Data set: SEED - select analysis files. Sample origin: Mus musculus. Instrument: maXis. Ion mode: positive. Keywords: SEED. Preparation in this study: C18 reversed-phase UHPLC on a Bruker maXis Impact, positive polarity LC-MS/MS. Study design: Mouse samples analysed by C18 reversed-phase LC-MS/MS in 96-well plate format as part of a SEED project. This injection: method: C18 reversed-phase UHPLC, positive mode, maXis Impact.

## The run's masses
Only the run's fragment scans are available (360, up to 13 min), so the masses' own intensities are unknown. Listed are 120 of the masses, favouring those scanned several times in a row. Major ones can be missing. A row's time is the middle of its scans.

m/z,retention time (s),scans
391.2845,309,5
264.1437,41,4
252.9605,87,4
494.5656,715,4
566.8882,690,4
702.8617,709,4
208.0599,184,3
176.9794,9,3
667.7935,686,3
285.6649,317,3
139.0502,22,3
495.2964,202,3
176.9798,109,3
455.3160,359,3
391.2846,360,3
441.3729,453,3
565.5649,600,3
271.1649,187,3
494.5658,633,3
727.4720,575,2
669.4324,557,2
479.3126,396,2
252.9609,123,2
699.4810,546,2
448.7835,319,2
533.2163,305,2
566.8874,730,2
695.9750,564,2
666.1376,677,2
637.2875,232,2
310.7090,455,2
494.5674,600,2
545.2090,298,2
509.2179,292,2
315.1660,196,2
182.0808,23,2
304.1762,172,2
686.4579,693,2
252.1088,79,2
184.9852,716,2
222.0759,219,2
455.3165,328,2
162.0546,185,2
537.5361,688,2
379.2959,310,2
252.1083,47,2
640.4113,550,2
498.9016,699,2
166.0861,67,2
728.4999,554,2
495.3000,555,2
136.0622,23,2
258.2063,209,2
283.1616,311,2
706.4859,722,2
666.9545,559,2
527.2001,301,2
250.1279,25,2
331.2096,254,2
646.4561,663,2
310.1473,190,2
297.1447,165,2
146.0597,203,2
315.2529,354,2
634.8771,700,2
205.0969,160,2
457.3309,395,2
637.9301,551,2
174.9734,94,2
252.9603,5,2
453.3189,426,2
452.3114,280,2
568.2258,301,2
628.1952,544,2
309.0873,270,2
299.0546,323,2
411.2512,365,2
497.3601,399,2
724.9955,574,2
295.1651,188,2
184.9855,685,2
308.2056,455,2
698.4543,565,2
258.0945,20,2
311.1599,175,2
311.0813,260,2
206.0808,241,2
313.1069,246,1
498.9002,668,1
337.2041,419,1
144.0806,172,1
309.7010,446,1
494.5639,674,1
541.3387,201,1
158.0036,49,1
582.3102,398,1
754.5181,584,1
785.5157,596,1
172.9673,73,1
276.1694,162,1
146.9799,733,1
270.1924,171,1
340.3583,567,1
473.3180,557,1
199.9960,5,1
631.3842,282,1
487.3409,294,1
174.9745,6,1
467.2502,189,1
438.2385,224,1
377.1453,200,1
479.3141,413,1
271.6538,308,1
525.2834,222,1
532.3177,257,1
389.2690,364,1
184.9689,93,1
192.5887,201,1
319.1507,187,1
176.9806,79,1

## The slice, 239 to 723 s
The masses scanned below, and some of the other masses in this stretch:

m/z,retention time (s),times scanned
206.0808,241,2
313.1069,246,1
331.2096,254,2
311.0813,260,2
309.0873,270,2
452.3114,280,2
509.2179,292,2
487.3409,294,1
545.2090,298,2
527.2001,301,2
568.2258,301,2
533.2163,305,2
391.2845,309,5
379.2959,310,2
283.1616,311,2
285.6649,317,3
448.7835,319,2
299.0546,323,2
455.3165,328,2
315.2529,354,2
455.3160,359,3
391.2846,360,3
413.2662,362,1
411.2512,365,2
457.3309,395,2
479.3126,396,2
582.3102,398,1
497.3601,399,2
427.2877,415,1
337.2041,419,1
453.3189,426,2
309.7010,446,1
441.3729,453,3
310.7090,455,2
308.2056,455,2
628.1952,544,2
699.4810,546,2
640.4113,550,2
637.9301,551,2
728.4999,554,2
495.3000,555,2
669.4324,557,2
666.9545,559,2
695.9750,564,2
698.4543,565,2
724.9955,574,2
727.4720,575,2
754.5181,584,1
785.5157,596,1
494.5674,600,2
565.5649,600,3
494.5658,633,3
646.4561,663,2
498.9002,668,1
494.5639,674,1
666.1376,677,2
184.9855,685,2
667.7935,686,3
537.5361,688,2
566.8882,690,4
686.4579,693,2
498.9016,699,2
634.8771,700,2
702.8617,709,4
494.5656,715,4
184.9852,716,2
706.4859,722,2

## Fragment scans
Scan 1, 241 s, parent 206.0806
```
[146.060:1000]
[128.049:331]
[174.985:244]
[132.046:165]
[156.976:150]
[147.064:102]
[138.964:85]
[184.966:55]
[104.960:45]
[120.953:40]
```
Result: Neutral losses: C2H4O2 to 146.060. Ion formula probably C11H12NO3+. A better scan would help confirm this. (p = 0.72)

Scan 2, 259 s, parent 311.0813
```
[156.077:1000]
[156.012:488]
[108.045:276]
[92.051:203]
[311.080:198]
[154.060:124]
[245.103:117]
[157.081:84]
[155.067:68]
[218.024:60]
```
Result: Likely Sulfadimethoxine, COc1cc(NS(=O)(=O)c2ccc(N)cc2)nc(OC)n1 (C12H14N4O4S, [M+H]+). (p = 0.79).
Ranked candidates for C12H14N4O4S [M+H]+:
  0.79 Sulfadimethoxine, COc1cc(NS(=O)(=O)c2ccc(N)cc2)nc(OC)n1
  0.09 sulphamoprine, COc1cc(OC)nc(NS(=O)(=O)c2ccc(N)cc2)n1
  0.05 Sulfadoxine, COc1ncnc(NS(=O)(=O)c2ccc(N)cc2)c1OC
  0.07 not listed

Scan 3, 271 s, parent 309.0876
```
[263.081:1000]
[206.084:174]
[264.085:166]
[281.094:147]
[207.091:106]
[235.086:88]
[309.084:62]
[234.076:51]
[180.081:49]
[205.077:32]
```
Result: Neutral losses: CO to 281.094, CH2O2 to 263.081. Likely Flazin, O=C(O)c1cc2c([nH]c3ccccc32)c(-c2ccc(CO)o2)n1 (C17H12N2O4, [M+H]+). (p = 0.81). Class: Harmala alkaloids.
Ranked candidates for C17H12N2O4 [M+H]+:
  0.81 Flazin, O=C(O)c1cc2c([nH]c3ccccc32)c(-c2ccc(CO)o2)n1
  0.19 not listed

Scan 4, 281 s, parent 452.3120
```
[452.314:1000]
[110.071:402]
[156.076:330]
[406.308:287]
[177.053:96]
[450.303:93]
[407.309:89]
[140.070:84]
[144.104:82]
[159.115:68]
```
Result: Neutral losses: CH2O2 to 406.308. Likely formula C24H41N3O5 ([M+H]+, ion C24H42N3O5+). A better scan would help confirm this. (p = 0.76).
Ranked candidates for C24H41N3O5 [M+H]+:
  0.09 O=C(O)CCCCCCCCCCCCCCCCC(=O)NC(Cc1cnc[nH]1)C(=O)O (in silico)
  0.05 O=C(CCCCCCCC1OC1CCCCCCCCO)NC(Cc1cnc[nH]1)C(=O)O (in silico)
  0.86 not listed

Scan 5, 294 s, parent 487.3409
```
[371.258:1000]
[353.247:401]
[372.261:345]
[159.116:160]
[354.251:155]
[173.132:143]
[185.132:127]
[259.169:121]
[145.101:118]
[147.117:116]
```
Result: Peaks explained: 371.258 C24H35O3+, 353.247 C24H33O2+, 173.132 C13H17+, 159.116 C12H15+. Likely formula C30H46O5 ([M+H]+, ion C30H47O5+). (p = 0.72)

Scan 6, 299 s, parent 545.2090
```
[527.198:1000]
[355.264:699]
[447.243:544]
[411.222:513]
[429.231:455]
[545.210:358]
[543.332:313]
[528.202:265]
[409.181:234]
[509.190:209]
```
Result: Neutral losses: H2O to 527.198, 2 H2O to 509.190. Candidate ion formulas, none certain: C23H37N4O7S2+, score 0.08.

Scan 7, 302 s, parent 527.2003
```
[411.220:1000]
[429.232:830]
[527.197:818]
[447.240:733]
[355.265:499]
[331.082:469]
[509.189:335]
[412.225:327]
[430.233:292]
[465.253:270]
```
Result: Neutral losses: H2O to 509.189.

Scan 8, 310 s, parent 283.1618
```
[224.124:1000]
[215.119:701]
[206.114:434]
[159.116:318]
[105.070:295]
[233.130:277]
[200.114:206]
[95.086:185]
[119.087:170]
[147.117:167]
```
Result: Low-mass fragments fit 95.086 C7H11+.

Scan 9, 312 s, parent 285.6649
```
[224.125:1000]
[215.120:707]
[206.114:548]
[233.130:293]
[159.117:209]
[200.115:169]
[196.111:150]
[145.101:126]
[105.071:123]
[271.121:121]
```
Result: No confident match or formula.

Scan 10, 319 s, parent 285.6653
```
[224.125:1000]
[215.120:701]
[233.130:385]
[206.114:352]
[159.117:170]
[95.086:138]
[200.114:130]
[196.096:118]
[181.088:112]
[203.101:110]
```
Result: No confident match or formula.

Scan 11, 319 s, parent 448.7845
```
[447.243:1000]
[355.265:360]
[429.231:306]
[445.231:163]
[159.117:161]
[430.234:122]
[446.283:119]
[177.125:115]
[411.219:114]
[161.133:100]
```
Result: Low-mass fragments fit 161.133 C12H17+, 159.117 C12H15+.

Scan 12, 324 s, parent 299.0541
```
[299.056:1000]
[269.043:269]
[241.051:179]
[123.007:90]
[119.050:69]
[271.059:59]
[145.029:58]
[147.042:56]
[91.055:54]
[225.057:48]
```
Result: Neutral losses: CO to 271.059, CH2O to 269.043. Likely formula C16H10O6 ([M+H]+, ion C16H11O6+). A better scan would help confirm this. (p = 0.81).
Ranked candidates:
  0.25 Irilone, O=c1c(-c2ccc(O)cc2)coc2cc3c(c(O)c12)OCO3 as [M+H]+
  0.11 5-hydroxypseudobaptigenin, O=c1c(-c2ccc3c(c2)OCO3)coc2cc(O)cc(O)c12 as [M+H]+
  0.06 O=c1c(-c2cc3c(cc2O)OCO3)coc2cc(O)ccc12 as [M+H]+
  0.05 2-(1,3-benzodioxol-5-yl)chromenylium-3,5,7-triol, Oc1cc(O)c2cc(O)c(-c3ccc4c(c3)OCO4)[o+]c2c1 as [M]+
  0.04 3-(1,3-benzodioxol-5-yl)-6,7-dihydroxychromen-4-one, O=c1c(-c2ccc3c(c2)OCO3)coc2cc(O)c(O)cc12 as [M+H]+
  0.49 not listed

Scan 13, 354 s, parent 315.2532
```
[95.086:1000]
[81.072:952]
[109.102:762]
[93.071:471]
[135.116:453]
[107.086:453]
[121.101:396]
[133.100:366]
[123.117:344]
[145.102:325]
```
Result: Likely formula C18H34O4 ([M+H]+, ion C18H35O4+). (p = 0.88).
Ranked candidates for C18H34O4 [M+H]+:
  0.11 18-hydroxy-(9,10)-epoxy-octadecanoate, O=C(O)CCCCCCCC1OC1CCCCCCCCO
  0.89 not listed

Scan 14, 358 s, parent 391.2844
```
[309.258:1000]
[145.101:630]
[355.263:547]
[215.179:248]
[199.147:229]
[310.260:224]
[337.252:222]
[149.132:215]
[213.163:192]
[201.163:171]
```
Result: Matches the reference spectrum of 12-Ketolithocholic acid. Formula C24H38O4, ion [M+H]+, structure CC(CCC(=O)O)C1CCC2C3CCC4CC(O)CCC4(C)C3CC(=O)C12C.

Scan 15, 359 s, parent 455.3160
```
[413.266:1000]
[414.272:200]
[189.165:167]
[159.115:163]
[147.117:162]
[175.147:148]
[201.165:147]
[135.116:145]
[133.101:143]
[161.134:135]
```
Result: Ion formula probably C29H43O4+. A better scan would help confirm this.

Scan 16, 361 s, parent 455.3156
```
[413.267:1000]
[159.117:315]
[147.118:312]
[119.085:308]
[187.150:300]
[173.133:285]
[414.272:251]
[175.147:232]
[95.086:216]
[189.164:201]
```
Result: Ion formula probably C29H43O4+. A better scan would help confirm this. (p = 0.78)

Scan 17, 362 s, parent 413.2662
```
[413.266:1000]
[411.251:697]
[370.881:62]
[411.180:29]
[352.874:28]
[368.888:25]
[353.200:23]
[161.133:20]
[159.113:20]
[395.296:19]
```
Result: Comes out with scan 14, and the two masses fit one molecule, C24H38O4, as [M+H]+ there and [M+Na]+ here. So this ion is probably C24H38NaO4+.

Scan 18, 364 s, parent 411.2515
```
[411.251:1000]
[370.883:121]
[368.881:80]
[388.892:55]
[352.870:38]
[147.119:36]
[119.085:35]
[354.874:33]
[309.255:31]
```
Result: The ion is C24H36NaO4+. A better scan would help confirm this.

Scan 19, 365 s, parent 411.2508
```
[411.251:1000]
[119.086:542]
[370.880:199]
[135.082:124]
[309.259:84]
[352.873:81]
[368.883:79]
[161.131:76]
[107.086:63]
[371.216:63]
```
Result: The ion is C24H36NaO4+. A better scan would help confirm this. (p = 0.95).
Ranked candidates for C24H36O4 [M+Na]+:
  0.24 3,12-Diketocholanic acid, CC(CCC(=O)O)C1CCC2C3CCC4CC(=O)CCC4(C)C3CC(=O)C12C
  0.76 not listed

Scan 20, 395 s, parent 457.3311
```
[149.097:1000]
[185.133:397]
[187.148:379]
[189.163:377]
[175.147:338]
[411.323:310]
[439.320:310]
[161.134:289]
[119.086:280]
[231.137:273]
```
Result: Neutral losses: H2O to 439.320. Likely formula C29H44O4 ([M+H]+, ion C29H45O4+). (p = 0.85).
Ranked candidates for C29H44O4 [M+H]+:
  0.09 30-Norhederagenin, C=C1CCC2(C(=O)O)CCC3(C)C(=CCC4C5(C)CCC(O)C(C)(CO)C5CCC43C)C2C1
  0.04 CC(C)=CCCC1=C2C(CC3(C)C2CC(O)C2C4(C)CCC(O)C(C)C4CCC23C)OC1=O
  0.87 not listed

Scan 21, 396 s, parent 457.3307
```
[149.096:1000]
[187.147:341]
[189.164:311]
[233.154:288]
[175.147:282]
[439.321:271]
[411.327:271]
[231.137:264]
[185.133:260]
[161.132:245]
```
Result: Neutral losses: H2O to 439.321, CH2O2 to 411.327. Likely formula C29H44O4 ([M+H]+, ion C29H45O4+). (p = 0.85).
Ranked candidates for C29H44O4 [M+H]+:
  0.09 30-Norhederagenin, C=C1CCC2(C(=O)O)CCC3(C)C(=CCC4C5(C)CCC(O)C(C)(CO)C5CCC43C)C2C1
  0.04 CC(C)=CCCC1=C2C(CC3(C)C2CC(O)C2C4(C)CCC(O)C(C)C4CCC23C)OC1=O
  0.87 not listed

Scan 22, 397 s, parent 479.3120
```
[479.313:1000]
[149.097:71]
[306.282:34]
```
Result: Appears at about the same time as scan 20, and the two masses fit one molecule, C29H44O4, as [M+H]+ there and [M+Na]+ here. So this ion is probably C29H44NaO4+.

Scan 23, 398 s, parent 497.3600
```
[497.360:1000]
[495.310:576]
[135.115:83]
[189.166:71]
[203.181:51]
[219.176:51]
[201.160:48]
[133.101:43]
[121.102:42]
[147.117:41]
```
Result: Low-mass fragments fit 147.117 C11H15+, 133.101 C10H13+.

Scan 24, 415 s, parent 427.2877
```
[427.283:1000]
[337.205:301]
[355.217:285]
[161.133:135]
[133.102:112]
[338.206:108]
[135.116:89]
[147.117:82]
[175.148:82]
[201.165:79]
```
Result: Low-mass fragments fit 147.117 C11H15+, 135.116 C10H15+, 133.102 C10H13+.

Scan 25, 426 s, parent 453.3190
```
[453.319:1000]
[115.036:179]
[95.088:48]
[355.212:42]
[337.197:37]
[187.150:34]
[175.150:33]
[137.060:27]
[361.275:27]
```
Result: Ion formula probably C24H46NaO6+. (p = 0.68)

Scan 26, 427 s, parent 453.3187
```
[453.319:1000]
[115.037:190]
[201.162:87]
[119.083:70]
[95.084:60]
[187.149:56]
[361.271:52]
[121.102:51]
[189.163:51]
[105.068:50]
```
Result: Likely formula C24H46O6 ([M+Na]+, ion C24H46NaO6+). A better scan would help confirm this. (p = 0.88)

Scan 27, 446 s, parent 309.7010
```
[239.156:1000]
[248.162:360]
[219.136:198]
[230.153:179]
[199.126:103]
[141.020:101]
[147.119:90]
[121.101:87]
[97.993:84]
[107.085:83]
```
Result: Low-mass fragments fit 107.085 C8H11+.

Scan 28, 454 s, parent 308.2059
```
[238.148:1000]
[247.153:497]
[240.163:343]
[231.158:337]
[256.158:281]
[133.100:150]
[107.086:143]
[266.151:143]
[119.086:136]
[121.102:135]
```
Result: Low-mass fragments fit 121.102 C9H13+, 119.086 C9H11+, 107.086 C8H11+.

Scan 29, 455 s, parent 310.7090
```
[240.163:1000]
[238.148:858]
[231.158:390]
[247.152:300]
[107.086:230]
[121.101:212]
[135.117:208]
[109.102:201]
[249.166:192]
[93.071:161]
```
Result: Low-mass fragments fit 107.086 C8H11+.

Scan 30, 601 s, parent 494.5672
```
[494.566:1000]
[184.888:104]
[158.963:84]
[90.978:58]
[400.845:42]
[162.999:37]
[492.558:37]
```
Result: Reads as inorganic or metal-containing ion. (p = 0.80)

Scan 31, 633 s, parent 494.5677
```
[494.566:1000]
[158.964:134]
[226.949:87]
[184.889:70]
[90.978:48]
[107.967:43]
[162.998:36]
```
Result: Reads as inorganic or metal-containing ion. A better scan would help confirm this. (p = 0.77)

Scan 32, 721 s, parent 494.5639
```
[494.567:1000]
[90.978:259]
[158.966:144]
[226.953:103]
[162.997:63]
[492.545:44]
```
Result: Reads as inorganic or metal-containing ion. (p = 0.80)

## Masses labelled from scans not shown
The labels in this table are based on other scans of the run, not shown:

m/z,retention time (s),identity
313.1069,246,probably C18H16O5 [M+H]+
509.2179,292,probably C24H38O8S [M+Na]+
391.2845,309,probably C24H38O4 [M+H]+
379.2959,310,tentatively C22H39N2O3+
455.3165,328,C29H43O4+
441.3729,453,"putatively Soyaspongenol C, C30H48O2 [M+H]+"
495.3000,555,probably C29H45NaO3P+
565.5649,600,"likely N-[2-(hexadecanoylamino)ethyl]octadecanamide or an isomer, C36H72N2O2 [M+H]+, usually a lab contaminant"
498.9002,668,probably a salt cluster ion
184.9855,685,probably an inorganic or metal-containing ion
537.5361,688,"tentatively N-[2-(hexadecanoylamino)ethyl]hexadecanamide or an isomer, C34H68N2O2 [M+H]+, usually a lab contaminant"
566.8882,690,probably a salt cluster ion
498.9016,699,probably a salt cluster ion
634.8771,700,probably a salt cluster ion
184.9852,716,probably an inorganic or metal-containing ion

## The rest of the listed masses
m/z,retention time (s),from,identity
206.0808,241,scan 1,tentatively C11H12NO3+
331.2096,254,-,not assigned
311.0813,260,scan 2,"likely Sulfadimethoxine, C12H14N4O4S [M+H]+, often an added standard"
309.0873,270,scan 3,"likely Flazin, C17H12N2O4 [M+H]+"
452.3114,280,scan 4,probably C24H41N3O5 [M+H]+
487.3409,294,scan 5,probably C30H46O5 [M+H]+
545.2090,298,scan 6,not assigned
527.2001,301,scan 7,not assigned
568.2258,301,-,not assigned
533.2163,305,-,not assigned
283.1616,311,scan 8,not assigned
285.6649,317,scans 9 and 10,not assigned
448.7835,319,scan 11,not assigned
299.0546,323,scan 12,probably C16H10O6 [M+H]+
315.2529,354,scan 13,probably C18H34O4 [M+H]+
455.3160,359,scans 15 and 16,tentatively C29H43O4+
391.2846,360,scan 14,"putatively 12-Ketolithocholic acid, C24H38O4 [M+H]+"
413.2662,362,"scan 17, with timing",probably [M+Na]+ of the molecule that gives 391.2846 (putatively 12-Ketolithocholic acid)
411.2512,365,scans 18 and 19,probably C24H36NaO4+
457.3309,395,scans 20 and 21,probably C29H44O4 [M+H]+
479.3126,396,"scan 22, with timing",probably [M+Na]+ of the molecule that gives 457.3309 (C29H44O4)
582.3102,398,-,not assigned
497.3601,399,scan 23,not assigned
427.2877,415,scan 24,not assigned
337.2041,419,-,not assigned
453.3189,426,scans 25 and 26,probably C24H46O6 [M+Na]+
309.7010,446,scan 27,not assigned
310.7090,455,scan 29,not assigned
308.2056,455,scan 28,not assigned
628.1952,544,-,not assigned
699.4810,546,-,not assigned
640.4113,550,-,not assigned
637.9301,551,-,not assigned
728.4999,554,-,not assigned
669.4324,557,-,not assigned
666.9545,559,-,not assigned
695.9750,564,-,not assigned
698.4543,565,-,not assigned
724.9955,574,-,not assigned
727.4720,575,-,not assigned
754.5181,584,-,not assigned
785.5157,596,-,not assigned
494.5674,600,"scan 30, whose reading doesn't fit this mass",not assigned
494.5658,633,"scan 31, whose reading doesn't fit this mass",not assigned
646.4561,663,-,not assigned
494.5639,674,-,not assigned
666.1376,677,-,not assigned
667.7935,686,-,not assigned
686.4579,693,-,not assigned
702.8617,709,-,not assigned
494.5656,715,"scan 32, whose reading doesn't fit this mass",not assigned
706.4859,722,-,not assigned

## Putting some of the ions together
- At 360 s, 2 masses probably come from one molecule, putatively 12-Ketolithocholic acid (C24H38O4): 391.2846 [M+H]+ and 413.2662 [M+Na]+.
- At 395 s, 2 masses probably come from one molecule, C29H44O4: 457.3309 [M+H]+ and 479.3126 [M+Na]+.